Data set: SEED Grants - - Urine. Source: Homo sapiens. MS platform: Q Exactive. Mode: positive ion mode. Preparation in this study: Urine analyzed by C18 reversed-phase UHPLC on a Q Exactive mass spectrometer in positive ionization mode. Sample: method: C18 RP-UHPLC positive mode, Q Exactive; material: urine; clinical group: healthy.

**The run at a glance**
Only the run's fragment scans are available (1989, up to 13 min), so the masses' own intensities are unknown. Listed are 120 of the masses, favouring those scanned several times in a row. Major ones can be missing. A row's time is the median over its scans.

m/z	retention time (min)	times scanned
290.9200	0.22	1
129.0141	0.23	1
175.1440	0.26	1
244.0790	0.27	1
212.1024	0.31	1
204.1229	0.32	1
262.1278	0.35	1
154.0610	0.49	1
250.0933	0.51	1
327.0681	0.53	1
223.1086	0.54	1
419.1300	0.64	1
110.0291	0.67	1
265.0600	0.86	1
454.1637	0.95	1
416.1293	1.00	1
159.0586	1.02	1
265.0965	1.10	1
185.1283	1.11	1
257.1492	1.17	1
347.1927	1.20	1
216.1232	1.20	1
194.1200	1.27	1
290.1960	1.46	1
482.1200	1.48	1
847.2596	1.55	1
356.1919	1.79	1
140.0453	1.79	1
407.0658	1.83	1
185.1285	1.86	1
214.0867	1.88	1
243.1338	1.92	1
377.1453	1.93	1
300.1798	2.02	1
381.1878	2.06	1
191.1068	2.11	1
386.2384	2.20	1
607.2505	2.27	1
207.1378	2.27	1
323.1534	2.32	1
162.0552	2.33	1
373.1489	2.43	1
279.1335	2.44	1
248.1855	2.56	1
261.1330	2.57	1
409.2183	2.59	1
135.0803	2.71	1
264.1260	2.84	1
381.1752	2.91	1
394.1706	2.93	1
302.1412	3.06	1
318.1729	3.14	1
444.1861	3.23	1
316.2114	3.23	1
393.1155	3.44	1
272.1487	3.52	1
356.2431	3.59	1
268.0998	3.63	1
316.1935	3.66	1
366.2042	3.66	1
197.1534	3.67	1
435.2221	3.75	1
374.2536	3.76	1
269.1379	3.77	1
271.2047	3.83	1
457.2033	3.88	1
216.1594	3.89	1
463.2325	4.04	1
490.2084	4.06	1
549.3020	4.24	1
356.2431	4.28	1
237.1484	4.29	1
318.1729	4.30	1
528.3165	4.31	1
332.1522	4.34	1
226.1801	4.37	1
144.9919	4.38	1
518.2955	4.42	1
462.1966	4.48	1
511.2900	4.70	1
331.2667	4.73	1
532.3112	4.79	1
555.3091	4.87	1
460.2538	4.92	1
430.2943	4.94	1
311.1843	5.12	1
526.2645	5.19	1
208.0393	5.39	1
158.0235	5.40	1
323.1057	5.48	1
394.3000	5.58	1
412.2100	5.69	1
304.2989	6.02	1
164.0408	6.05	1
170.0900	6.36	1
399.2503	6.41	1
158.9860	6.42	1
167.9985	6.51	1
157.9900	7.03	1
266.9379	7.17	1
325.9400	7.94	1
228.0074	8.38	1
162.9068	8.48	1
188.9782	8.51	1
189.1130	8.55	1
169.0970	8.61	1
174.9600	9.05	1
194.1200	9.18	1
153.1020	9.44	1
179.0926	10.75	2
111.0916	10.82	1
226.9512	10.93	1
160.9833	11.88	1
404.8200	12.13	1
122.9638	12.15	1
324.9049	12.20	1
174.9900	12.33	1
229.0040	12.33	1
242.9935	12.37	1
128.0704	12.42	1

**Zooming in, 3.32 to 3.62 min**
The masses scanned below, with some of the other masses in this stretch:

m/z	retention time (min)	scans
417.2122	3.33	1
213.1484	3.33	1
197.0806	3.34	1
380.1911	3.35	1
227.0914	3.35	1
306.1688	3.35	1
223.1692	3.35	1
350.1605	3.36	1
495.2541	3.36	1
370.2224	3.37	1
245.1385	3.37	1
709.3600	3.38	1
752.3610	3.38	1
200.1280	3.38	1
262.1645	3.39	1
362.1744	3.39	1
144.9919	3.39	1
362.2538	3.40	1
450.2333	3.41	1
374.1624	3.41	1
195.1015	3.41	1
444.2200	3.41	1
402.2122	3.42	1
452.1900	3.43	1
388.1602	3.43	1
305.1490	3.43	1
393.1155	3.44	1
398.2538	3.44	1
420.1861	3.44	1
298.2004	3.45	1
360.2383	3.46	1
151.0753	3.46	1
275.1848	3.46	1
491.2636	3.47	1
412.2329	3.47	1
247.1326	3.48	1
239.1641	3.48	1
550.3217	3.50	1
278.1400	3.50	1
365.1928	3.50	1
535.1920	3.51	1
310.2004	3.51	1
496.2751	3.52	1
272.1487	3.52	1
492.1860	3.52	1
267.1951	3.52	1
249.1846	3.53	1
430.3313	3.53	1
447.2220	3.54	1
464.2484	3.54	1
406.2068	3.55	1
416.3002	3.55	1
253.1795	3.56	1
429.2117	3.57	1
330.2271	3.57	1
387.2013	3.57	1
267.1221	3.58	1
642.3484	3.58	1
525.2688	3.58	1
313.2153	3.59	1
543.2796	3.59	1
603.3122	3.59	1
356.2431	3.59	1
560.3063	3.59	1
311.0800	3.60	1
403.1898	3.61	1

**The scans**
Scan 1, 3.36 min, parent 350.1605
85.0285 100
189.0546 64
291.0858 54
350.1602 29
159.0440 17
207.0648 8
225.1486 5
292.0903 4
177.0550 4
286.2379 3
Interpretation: The ion is C18H24NO6+.
Peak assignments: 85.0285: C4H5O2+; 159.0440: C10H7O2+; 189.0546: C11H9O3+; 207.0648: C11H11O4+; 225.1486: C13H21O3+; 291.0858: C15H15O6+ (loss of C3H9N); 350.1602: C18H24NO6+ precursor

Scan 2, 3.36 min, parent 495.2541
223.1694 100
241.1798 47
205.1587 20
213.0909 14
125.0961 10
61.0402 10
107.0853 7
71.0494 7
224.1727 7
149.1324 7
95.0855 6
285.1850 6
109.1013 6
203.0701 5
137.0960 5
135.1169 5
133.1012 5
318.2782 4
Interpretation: Candidate ion formulas, none certain: C21H39N2O11+ 0.57. Assuming C21H39N2O11+: peaks explained: 285.1850 C19H25O2+, 241.1798 C14H25O3+, 223.1694 C14H23O2+, 213.0909 C14H13O2+, 205.1587 C14H21O+, 203.0701 C12H11O3+, 149.1324 C11H17+, 137.0960 C9H13O+, 135.1169 C10H15+, 133.1012 C10H13+, 125.0961 C8H13O+, 109.1013 C8H13+, 107.0853 C8H11+, 95.0855 C7H11+, 71.0494 C4H7O+.

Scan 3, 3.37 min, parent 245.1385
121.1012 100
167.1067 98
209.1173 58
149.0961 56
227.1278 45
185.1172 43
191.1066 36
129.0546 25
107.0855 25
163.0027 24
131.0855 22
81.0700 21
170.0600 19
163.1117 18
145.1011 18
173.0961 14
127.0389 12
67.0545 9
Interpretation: Likely formula C12H20O5 ([M+H]+, ion C12H21O5+).
Peak assignments: 67.0545: C5H7+; 81.0700: C6H9+; 107.0855: C8H11+; 121.1012: C9H13+; 127.0389: C6H7O3+; 129.0546: C6H9O3+; 131.0855: C10H11+; 145.1011: C11H13+; 149.0961: C10H13O+; 163.1117: C11H15O+; 167.1067: C10H15O2+ (loss of C2H6O3); 173.0961: C12H13O+; 185.1172: C10H17O3+ (loss of C2H4O2); 191.1066: C12H15O2+ (loss of 3 H2O); 209.1173: C12H17O3+ (loss of 2 H2O); 227.1278: C12H19O4+ (loss of H2O)
Possible structures for C12H20O5 [M+H]+ (probability): 6-[5-(carboxymethyl)oxolan-2-yl]hexanoic acid, O=C(O)CCCCCC1CCC(CC(=O)O)O1 11%; something else 89%

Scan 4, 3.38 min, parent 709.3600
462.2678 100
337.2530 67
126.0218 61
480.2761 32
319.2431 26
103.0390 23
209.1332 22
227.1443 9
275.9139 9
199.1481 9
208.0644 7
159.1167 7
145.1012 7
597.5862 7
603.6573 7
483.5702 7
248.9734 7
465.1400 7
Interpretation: Best ion formula, uncertain: C32H57N2O13S+.
Peak assignments: 103.0390: C4H7O3+; 126.0218: C2H8NO3S+; 145.1012: C11H13+; 159.1167: C12H15+; 199.1481: C15H19+; 208.0644: C7H14NO4S+; 209.1332: C16H17+; 319.2431: C24H31+; 462.2678: C22H40NO9+; 465.1400: C14H29N2O13S+

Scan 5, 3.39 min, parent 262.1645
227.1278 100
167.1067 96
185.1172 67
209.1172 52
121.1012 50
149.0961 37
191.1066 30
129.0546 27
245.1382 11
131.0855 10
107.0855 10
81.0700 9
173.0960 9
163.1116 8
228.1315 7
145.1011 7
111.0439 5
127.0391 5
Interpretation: Appears at about the same time as scan 3, and the two masses fit one molecule, C12H20O5, as [M+H]+ there and [M+NH4]+ here. That would make the ion C12H24NO5+.
Peak assignments: 81.0700: C6H9+; 107.0855: C8H11+; 111.0439: C6H7O2+; 121.1012: C9H13+; 131.0855: C10H11+; 145.1011: C11H13+; 149.0961: C10H13O+; 163.1116: C11H15O+; 167.1067: C10H15O2+; 185.1172: C10H17O3+ (loss of C2H7NO2); 191.1066: C12H15O2+; 209.1172: C12H17O3+ (loss of 2 H2O + NH3); 227.1278: C12H19O4+ (loss of H2O + NH3)

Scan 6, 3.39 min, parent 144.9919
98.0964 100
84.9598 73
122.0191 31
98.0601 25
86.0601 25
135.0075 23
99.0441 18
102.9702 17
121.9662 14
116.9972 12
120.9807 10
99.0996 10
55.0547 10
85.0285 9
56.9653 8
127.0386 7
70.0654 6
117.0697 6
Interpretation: Mass differences fit CO to 116.9972.

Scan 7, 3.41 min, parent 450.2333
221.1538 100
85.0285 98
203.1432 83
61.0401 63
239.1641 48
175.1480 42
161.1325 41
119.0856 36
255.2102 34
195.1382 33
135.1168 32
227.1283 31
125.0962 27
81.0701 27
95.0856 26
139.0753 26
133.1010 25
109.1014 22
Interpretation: Best ion formula, uncertain: C20H36NO10+.
Peak assignments: 81.0701: C6H9+; 85.0285: C4H5O2+; 95.0856: C7H11+; 109.1014: C8H13+; 119.0856: C9H11+; 125.0962: C8H13O+; 133.1010: C10H13+; 135.1168: C10H15+; 139.0753: C8H11O2+; 161.1325: C12H17+; 175.1480: C13H19+; 195.1382: C12H19O2+; 203.1432: C14H19O+; 221.1538: C14H21O2+; 227.1283: C12H19O4+; 239.1641: C14H23O3+; 255.2102: C19H27+

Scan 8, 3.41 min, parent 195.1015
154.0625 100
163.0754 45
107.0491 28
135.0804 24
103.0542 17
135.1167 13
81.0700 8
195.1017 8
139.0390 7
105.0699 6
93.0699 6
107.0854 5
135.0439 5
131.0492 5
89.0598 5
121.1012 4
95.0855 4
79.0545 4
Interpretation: C11H14O3, seen as [M+H]+. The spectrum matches 4-Allyl-2,6-dimethoxyphenol, C=CCc1cc(OC)c(O)c(OC)c1 (MSI level 2). (Benzenoids > Phenols).
Peak assignments: 79.0545: C6H7+; 103.0542: C8H7+ (loss of C3H8O3); 105.0699: C8H9+ (loss of C3H6O3); 107.0491: C7H7O+ hydroxybenzyl; 131.0492: C9H7O+; 135.0439: C8H7O2+ (loss of C3H8O); 135.0804: C9H11O+ (loss of C2H4O2); 139.0390: C7H7O3+ (loss of C4H8); 154.0625: C8H10O3+•; 163.0754: C10H11O2+ (loss of CH4O); 195.1017: C11H15O3+ precursor

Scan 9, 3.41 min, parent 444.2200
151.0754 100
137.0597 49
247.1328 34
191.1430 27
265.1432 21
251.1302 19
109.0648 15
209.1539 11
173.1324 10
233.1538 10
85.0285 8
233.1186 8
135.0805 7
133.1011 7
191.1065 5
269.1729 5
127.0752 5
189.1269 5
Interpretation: Likely formula C21H30O9 ([M+NH4]+, ion C21H34NO9+).
Peak assignments: 85.0285: C4H5O2+; 109.0648: C7H9O+; 127.0752: C7H11O2+; 133.1011: C10H13+; 135.0805: C9H11O+; 137.0597: C8H9O2+; 151.0754: C9H11O2+; 173.1324: C13H17+; 189.1269: C13H17O+; 191.1065: C12H15O2+; 191.1430: C13H19O+; 209.1539: C13H21O2+; 233.1538: C15H21O2+; 247.1328: C15H19O3+; 265.1432: C15H21O4+
Possible structures for C21H30O9 [M+NH4]+ (probability): gamma-CEHC Glc, Cc1c(OC2OC(CO)C(O)C(O)C2O)cc2c(c1C)OC(C)(CCC(=O)O)CC2 37%; something else 63%

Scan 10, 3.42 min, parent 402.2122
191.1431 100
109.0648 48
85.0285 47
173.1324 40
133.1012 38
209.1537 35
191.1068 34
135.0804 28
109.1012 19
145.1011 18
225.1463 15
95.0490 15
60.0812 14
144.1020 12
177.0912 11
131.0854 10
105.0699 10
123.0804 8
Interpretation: Likely formula C19H28O8 ([M+NH4]+, ion C19H32NO8+).
Peak assignments: 85.0285: C4H5O2+; 95.0490: C6H7O+; 105.0699: C8H9+; 109.0648: C7H9O+; 109.1012: C8H13+; 123.0804: C8H11O+; 131.0854: C10H11+; 133.1012: C10H13+; 135.0804: C9H11O+; 145.1011: C11H13+; 173.1324: C13H17+; 177.0912: C11H13O2+; 191.1068: C12H15O2+; 191.1431: C13H19O+; 209.1537: C13H21O2+

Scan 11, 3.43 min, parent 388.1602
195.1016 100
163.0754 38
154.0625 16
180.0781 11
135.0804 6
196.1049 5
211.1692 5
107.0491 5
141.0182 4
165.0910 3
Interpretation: Likely formula C17H22O9 ([M+NH4]+, ion C17H26NO9+). Class: Organooxygen compounds.
Peak assignments: 107.0491: C7H7O+; 135.0804: C9H11O+; 141.0182: C6H5O4+; 154.0625: C8H10O3+•; 163.0754: C10H11O2+; 180.0781: C10H12O3+•; 195.1016: C11H15O3+; 211.1692: C13H23O2+
Possible structures for C17H22O9 [M+NH4]+ (probability): C=CCc1cc(OC)c(OC2OC(C(=O)O)C(O)C(O)C2O)c(OC)c1 (in silico) 16%; C=CCc1cc(OC)c(OC)c(OC2OC(C(=O)O)C(O)C(O)C2O)c1 (in silico) 4%; something else 80%

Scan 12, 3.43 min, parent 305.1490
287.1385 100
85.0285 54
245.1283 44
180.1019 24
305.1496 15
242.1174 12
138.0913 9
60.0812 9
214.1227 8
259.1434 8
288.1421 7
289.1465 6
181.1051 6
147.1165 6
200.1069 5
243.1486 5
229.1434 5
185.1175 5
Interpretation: Likely formula C16H20N2O4 ([M+H]+, ion C16H21N2O4+).
Peak assignments: 60.0812: C3H10N+; 85.0285: C4H5O2+; 138.0913: C8H12NO+; 147.1165: C11H15+; 180.1019: C10H14NO2+; 185.1175: C10H17O3+; 200.1069: C13H14NO+; 214.1227: C14H16NO+ (loss of C2H5NO3); 242.1174: C15H16NO2+ (loss of CH5NO2); 243.1486: C15H19N2O+ (loss of CH2O3); 245.1283: C14H17N2O2+ (loss of C2H4O2); 259.1434: C15H19N2O2+ (loss of CH2O2); 287.1385: C16H19N2O3+ (loss of H2O); 305.1496: C16H21N2O4+ precursor

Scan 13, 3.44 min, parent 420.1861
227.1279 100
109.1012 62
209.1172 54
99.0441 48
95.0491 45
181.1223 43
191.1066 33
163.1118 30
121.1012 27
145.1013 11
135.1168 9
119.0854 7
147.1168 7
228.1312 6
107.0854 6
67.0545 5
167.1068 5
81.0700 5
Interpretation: Likely formula C18H26O10 ([M+NH4]+, ion C18H30NO10+).
Peak assignments: 67.0545: C5H7+; 81.0700: C6H9+; 95.0491: C6H7O+; 99.0441: C5H7O2+; 107.0854: C8H11+; 109.1012: C8H13+; 119.0854: C9H11+; 121.1012: C9H13+; 135.1168: C10H15+; 145.1013: C11H13+; 147.1168: C11H15+; 163.1118: C11H15O+; 167.1068: C10H15O2+; 181.1223: C11H17O2+; 191.1066: C12H15O2+; 209.1172: C12H17O3+; 227.1279: C12H19O4+

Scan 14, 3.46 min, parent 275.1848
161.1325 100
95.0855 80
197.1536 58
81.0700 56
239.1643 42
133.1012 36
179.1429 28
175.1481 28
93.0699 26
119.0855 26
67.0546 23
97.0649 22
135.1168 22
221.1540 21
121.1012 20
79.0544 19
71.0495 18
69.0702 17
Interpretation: Likely formula C14H26O5 ([M+H]+, ion C14H27O5+).
Peak assignments: 67.0546: C5H7+; 69.0702: C5H9+; 71.0495: C4H7O+; 79.0544: C6H7+; 81.0700: C6H9+; 93.0699: C7H9+; 95.0855: C7H11+; 97.0649: C6H9O+; 119.0855: C9H11+; 121.1012: C9H13+; 133.1012: C10H13+; 135.1168: C10H15+; 161.1325: C12H17+; 175.1481: C13H19+; 179.1429: C12H19O+; 197.1536: C12H21O2+ (loss of C2H6O3); 221.1540: C14H21O2+ (loss of 3 H2O); 239.1643: C14H23O3+ (loss of 2 H2O)

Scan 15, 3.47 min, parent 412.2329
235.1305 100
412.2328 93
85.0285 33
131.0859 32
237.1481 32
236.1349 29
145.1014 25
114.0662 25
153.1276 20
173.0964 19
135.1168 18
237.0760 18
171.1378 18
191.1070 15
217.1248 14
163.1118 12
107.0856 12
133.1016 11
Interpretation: Best ion formula, uncertain: C21H34NO7+. A better scan would help confirm this.
Peak assignments: 85.0285: C4H5O2+; 107.0856: C8H11+; 131.0859: C10H11+; 133.1016: C10H13+; 135.1168: C10H15+; 145.1014: C11H13+; 153.1276: C10H17O+; 163.1118: C11H15O+; 171.1378: C10H19O2+; 173.0964: C12H13O+; 191.1070: C12H15O2+; 237.0760: C12H13O5+; 237.1481: C14H21O3+; 412.2328: C21H34NO7+ precursor

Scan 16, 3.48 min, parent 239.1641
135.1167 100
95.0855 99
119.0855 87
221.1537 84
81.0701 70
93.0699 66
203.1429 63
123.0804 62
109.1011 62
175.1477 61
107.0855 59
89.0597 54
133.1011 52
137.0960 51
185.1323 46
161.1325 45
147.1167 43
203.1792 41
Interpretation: Appears at about the same time as scan 14, and the two masses fit one molecule, C14H26O5, as [M+H]+ there and [M+H-2H2O]+ here. That would make the ion C14H23O3+.
Peak assignments: 81.0701: C6H9+; 93.0699: C7H9+; 95.0855: C7H11+; 107.0855: C8H11+; 109.1011: C8H13+; 119.0855: C9H11+; 123.0804: C8H11O+; 133.1011: C10H13+; 135.1167: C10H15+; 137.0960: C9H13O+; 147.1167: C11H15+ (loss of C3H8O3); 161.1325: C12H17+ (loss of C2H6O3); 175.1477: C13H19+ (loss of CH2O2 + H2O); 203.1429: C14H19O+ (loss of 2 H2O); 221.1537: C14H21O2+ (loss of H2O)

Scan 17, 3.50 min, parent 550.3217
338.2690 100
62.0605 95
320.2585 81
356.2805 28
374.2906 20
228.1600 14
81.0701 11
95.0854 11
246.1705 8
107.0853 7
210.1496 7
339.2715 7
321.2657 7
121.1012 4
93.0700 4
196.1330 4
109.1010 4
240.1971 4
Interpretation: The ion is C26H48NO11+.
Peak assignments: 62.0605: C2H8NO+; 81.0701: C6H9+; 93.0700: C7H9+; 95.0854: C7H11+; 107.0853: C8H11+; 121.1012: C9H13+; 196.1330: C11H18NO2+; 210.1496: C12H20NO2+; 228.1600: C12H22NO3+; 246.1705: C12H24NO4+; 320.2585: C20H34NO2+; 338.2690: C20H36NO3+; 356.2805: C20H38NO4+; 374.2906: C20H40NO5+

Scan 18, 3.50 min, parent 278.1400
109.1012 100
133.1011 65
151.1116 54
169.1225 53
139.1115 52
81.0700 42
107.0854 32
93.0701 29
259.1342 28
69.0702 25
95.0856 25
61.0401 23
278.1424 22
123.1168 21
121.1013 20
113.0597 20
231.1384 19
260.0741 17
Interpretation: By mass alone: 169.1225 C10H17O2+, 151.1116 C10H15O+, 139.1115 C9H15O+, 133.1011 C10H13+, 123.1168 C9H15+, 121.1013 C9H13+, 113.0597 C6H9O2+, 109.1012 C8H13+, 107.0854 C8H11+, 95.0856 C7H11+, 93.0701 C7H9+, 81.0700 C6H9+, 69.0702 C5H9+.

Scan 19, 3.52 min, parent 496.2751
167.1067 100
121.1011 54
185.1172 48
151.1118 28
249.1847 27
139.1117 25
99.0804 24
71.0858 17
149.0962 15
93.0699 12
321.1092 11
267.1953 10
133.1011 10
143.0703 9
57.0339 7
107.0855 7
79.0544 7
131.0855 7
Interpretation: Likely formula C22H38O11 ([M+NH4]+, ion C22H42NO11+).
Peak assignments: 57.0339: C3H5O+; 71.0858: C5H11+; 79.0544: C6H7+; 93.0699: C7H9+; 99.0804: C6H11O+; 107.0855: C8H11+; 121.1011: C9H13+; 131.0855: C10H11+; 133.1011: C10H13+; 139.1117: C9H15O+; 143.0703: C7H11O3+; 149.0962: C10H13O+; 151.1118: C10H15O+; 167.1067: C10H15O2+; 185.1172: C10H17O3+; 249.1847: C16H25O2+; 267.1953: C16H27O3+

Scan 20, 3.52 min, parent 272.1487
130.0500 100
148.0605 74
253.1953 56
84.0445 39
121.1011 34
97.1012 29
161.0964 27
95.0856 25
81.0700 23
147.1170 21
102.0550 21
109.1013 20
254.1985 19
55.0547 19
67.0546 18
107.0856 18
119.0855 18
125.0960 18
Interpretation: Best ion formula, uncertain: C13H22NO5+. Class: Carboxylic acids and derivatives.
Peak assignments: 55.0547: C4H7+; 67.0546: C5H7+; 81.0700: C6H9+; 84.0445: C4H6NO+; 95.0856: C7H11+; 97.1012: C7H13+; 102.0550: C4H8NO2+; 107.0856: C8H11+; 109.1013: C8H13+; 119.0855: C9H11+; 121.1011: C9H13+; 125.0960: C8H13O+; 130.0500: C5H8NO3+; 147.1170: C11H15+; 148.0605: C5H10NO4+; 161.0964: C11H13O+

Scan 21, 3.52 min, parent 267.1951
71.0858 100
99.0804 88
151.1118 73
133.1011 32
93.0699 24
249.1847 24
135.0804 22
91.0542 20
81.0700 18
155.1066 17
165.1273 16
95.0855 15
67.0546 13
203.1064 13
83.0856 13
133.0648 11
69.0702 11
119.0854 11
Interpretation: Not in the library, but it fragments like FA 18:3;O offset by -28.0313 = -C2H4. Ion C16H27O3+, neutral C16H26O3. The formula is firmer than the structure.
Peak assignments: 67.0546: C5H7+; 69.0702: C5H9+; 71.0858: C5H11+; 81.0700: C6H9+; 83.0856: C6H11+; 91.0542: C7H7+; 93.0699: C7H9+; 95.0855: C7H11+; 99.0804: C6H11O+; 119.0854: C9H11+; 133.1011: C10H13+; 135.0804: C9H11O+; 151.1118: C10H15O+; 249.1847: C16H25O2+ (loss of H2O)

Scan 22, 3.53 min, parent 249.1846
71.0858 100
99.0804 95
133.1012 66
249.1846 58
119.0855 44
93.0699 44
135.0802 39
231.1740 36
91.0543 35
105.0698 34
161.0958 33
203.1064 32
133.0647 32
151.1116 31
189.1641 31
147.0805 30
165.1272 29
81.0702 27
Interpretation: The ion is C16H25O2+.
Peak assignments: 71.0858: C5H11+; 81.0702: C6H9+; 91.0543: C7H7+; 93.0699: C7H9+; 99.0804: C6H11O+; 105.0698: C8H9+; 119.0855: C9H11+; 133.0647: C9H9O+; 133.1012: C10H13+; 135.0802: C9H11O+; 147.0805: C10H11O+; 151.1116: C10H15O+ (loss of C6H10O); 161.0958: C11H13O+ (loss of C5H12O); 165.1272: C11H17O+ (loss of C5H8O); 189.1641: C14H21+ (loss of C2H4O2); 231.1740: C16H23O+ (loss of H2O); 249.1846: C16H25O2+ precursor

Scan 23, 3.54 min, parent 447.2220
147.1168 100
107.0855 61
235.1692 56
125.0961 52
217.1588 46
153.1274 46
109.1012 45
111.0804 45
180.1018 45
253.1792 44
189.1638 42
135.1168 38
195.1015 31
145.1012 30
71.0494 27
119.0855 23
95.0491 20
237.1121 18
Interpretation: The ion is C21H35O10+.
Peak assignments: 71.0494: C4H7O+; 95.0491: C6H7O+; 107.0855: C8H11+; 109.1012: C8H13+; 111.0804: C7H11O+; 119.0855: C9H11+; 125.0961: C8H13O+; 135.1168: C10H15+; 145.1012: C11H13+; 147.1168: C11H15+; 153.1274: C10H17O+; 189.1638: C14H21+; 195.1015: C11H15O3+; 217.1588: C15H21O+; 235.1692: C15H23O2+; 237.1121: C13H17O4+; 253.1792: C15H25O3+

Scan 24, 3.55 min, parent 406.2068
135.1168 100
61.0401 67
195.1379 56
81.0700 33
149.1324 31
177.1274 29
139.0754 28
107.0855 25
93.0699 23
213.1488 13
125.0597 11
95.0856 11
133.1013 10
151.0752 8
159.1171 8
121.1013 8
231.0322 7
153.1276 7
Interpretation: Likely formula C18H28O9 ([M+NH4]+, ion C18H32NO9+).
Peak assignments: 81.0700: C6H9+; 93.0699: C7H9+; 95.0856: C7H11+; 107.0855: C8H11+; 121.1013: C9H13+; 125.0597: C7H9O2+; 133.1013: C10H13+; 135.1168: C10H15+; 139.0754: C8H11O2+; 149.1324: C11H17+; 151.0752: C9H11O2+; 153.1276: C10H17O+; 159.1171: C12H15+; 177.1274: C12H17O+; 195.1379: C12H19O2+; 213.1488: C12H21O3+

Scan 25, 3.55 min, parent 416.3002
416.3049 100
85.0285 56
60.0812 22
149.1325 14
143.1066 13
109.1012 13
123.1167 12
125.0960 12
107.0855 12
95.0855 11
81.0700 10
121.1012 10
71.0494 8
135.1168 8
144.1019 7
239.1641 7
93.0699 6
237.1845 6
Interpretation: Fragments are those of a acylcarnitine. Mass fits CAR 15:1;O2, C22H41NO6, as [M+H]+.
Peak assignments: 60.0812: C3H10N+; 71.0494: C4H7O+; 81.0700: C6H9+; 85.0285: C4H5O2+; 93.0699: C7H9+; 95.0855: C7H11+; 107.0855: C8H11+; 109.1012: C8H13+; 121.1012: C9H13+; 123.1167: C9H15+; 125.0960: C8H13O+; 135.1168: C10H15+; 143.1066: C8H15O2+; 144.1019: C7H14NO2+; 149.1325: C11H17+; 237.1845: C15H25O2+; 239.1641: C14H23O3+; 416.3049: C22H42NO6+ precursor

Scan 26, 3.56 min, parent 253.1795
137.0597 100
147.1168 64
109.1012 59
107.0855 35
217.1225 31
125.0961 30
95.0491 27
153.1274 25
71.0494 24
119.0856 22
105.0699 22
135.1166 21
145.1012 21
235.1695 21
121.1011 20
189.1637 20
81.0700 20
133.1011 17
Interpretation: The ion is C15H25O3+.
Peak assignments: 71.0494: C4H7O+; 81.0700: C6H9+; 95.0491: C6H7O+; 105.0699: C8H9+; 107.0855: C8H11+; 109.1012: C8H13+; 119.0856: C9H11+; 121.1011: C9H13+; 125.0961: C8H13O+; 133.1011: C10H13+; 135.1166: C10H15+; 137.0597: C8H9O2+; 147.1168: C11H15+; 153.1274: C10H17O+; 189.1637: C14H21+ (loss of CH2O2 + H2O); 235.1695: C15H23O2+ (loss of H2O)

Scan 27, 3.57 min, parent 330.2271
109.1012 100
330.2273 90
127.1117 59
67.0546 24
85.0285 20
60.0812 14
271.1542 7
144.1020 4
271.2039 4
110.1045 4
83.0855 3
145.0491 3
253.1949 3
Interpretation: Likely formula C17H31NO5 ([M+H]+, ion C17H32NO5+).
Peak assignments: 60.0812: C3H10N+; 67.0546: C5H7+; 85.0285: C4H5O2+; 109.1012: C8H13+; 127.1117: C8H15O+; 144.1020: C7H14NO2+; 271.1542: C14H23O5+ (loss of C3H9N); 330.2273: C17H32NO5+ precursor

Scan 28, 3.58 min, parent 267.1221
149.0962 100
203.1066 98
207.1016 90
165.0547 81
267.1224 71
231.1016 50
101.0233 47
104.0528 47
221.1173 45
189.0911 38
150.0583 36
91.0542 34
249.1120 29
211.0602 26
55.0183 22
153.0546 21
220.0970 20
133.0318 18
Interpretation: Best ion formula, uncertain: C14H19O5+.
Peak assignments: 55.0183: C3H3O+; 91.0542: C7H7+; 101.0233: C4H5O3+; 149.0962: C10H13O+; 153.0546: C8H9O3+; 165.0547: C9H9O3+; 189.0911: C12H13O2+ (loss of C2H6O3); 203.1066: C13H15O2+ (loss of CH2O2 + H2O); 207.1016: C12H15O3+ (loss of C2H4O2); 211.0602: C10H11O5+ (loss of C4H8); 221.1173: C13H17O3+ (loss of CH2O2); 231.1016: C14H15O3+ (loss of 2 H2O); 249.1120: C14H17O4+ (loss of H2O); 267.1224: C14H19O5+ precursor

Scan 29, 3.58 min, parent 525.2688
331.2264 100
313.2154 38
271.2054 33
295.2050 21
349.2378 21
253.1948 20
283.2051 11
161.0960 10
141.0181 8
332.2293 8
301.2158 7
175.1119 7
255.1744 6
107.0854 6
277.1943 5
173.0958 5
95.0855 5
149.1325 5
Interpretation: Likely formula C27H40O10 ([M+H]+, ion C27H41O10+). Class: Steroids and steroid derivatives.
Peak assignments: 95.0855: C7H11+; 107.0854: C8H11+; 141.0181: C6H5O4+; 149.1325: C11H17+; 161.0960: C11H13O+; 173.0958: C12H13O+; 175.1119: C12H15O+; 253.1948: C19H25+; 255.1744: C18H23O+; 271.2054: C19H27O+; 277.1943: C21H25+; 283.2051: C20H27O+; 295.2050: C21H27O+; 301.2158: C20H29O2+; 313.2154: C21H29O2+; 331.2264: C21H31O3+; 349.2378: C21H33O4+
Possible structures (probability): CC12CC(=O)C3C(CCC4CC(OC5OC(C(=O)O)C(O)C(O)C5O)CCC43C)C1CCC2C(=O)CO as [M+H]+ 17%; Cortolone-3-glucuronide, CC12CC(OC3OC(C(=O)O)C(O)C(O)C3O)CCC1CCC1C2C(=O)CC2(C)C1CCC2(O)C(O)CO as [M+H-H2O]+ 11%; CC12CC(=O)C3C(CCC4CC(O)CCC43C)C1CCC2C(=O)COC1OC(C(=O)O)C(O)C(O)C1O as [M+H]+ 10%; something else 62%

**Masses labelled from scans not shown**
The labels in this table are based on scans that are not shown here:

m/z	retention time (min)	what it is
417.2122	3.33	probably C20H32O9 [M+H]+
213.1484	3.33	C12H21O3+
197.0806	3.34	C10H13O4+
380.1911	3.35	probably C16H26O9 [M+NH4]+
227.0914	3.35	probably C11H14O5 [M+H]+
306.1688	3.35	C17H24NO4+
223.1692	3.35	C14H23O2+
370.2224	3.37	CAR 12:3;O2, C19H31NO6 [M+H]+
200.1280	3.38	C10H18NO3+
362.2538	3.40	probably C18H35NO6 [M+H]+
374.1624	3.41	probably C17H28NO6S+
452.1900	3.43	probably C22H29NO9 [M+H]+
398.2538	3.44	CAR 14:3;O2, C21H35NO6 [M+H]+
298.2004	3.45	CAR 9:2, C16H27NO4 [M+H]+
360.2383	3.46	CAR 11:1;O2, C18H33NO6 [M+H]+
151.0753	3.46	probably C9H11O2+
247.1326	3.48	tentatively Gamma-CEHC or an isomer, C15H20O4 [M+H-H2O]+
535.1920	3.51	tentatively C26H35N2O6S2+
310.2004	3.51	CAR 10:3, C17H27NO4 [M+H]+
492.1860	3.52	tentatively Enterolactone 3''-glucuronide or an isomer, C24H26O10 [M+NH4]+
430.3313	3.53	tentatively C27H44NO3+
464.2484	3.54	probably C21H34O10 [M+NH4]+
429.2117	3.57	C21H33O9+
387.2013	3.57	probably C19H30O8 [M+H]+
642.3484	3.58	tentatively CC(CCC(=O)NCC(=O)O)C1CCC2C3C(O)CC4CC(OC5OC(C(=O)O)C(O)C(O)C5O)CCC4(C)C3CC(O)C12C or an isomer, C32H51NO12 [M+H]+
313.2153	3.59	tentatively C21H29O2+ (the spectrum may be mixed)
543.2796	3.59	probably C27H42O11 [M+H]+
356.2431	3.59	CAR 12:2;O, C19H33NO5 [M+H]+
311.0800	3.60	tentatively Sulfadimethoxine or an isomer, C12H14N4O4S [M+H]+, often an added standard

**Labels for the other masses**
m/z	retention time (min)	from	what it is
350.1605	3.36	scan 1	C18H24NO6+
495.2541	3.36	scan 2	not assigned
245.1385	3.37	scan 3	probably C12H20O5 [M+H]+
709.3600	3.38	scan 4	tentatively C32H57N2O13S+
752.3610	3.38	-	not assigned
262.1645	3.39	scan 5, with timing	probably [M+NH4]+ of the molecule that gives 245.1385 (C12H20O5)
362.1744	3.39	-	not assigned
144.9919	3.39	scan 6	not assigned
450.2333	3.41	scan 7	tentatively C20H36NO10+
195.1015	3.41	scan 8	putatively 4-Allyl-2,6-dimethoxyphenol, C11H14O3 [M+H]+
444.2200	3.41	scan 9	probably C21H30O9 [M+NH4]+
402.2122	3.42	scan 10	probably C19H28O8 [M+NH4]+
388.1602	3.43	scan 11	probably C17H22O9 [M+NH4]+
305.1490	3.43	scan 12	probably C16H20N2O4 [M+H]+
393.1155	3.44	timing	probably [M+Na]+ of the molecule that gives 388.1602 (C17H22O9)
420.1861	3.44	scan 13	probably C18H26O10 [M+NH4]+
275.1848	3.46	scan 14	probably C14H26O5 [M+H]+
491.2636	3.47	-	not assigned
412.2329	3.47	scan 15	tentatively C21H34NO7+
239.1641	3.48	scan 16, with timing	probably [M+H-2H2O]+ of the molecule that gives 275.1848 (C14H26O5)
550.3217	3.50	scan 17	C26H48NO11+
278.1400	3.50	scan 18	not assigned
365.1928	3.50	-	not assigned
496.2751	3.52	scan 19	probably C22H38O11 [M+NH4]+
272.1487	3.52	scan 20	tentatively C13H22NO5+
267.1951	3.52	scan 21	C16H27O3+
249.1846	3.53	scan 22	C16H25O2+
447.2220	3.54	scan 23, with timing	probably [M+H]+ of the molecule that gives 464.2484 (C21H34O10)
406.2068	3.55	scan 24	probably C18H28O9 [M+NH4]+
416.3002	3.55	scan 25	CAR 15:1;O2, C22H41NO6 [M+H]+
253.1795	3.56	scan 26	C15H25O3+
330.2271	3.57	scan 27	probably C17H31NO5 [M+H]+
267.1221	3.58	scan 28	tentatively C14H19O5+
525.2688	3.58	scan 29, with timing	probably [M+H-H2O]+ of the molecule that gives 543.2796 (C27H42O11)
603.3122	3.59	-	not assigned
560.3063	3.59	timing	probably [M+NH4]+ of the molecule that gives 543.2796 (C27H42O11)
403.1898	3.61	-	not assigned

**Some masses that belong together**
- At 3.37 min, 2 masses probably come from one molecule, C12H20O5: 245.1385 [M+H]+ and 262.1645 [M+NH4]+.
- At 3.43 min, 2 masses probably come from one molecule, C17H22O9: 388.1602 [M+NH4]+ and 393.1155 [M+Na]+.
- At 3.46 min, 2 masses probably come from one molecule, C14H26O5: 275.1848 [M+H]+ and 239.1641 [M+H-2H2O]+.
- At 3.54 min, 2 masses probably come from one molecule, C21H34O10: 464.2484 [M+NH4]+ and 447.2220 [M+H]+.
- At 3.59 min, 3 masses probably come from one molecule, C27H42O11: 543.2796 [M+H]+, 560.3063 [M+NH4]+ and 525.2688 [M+H-H2O]+.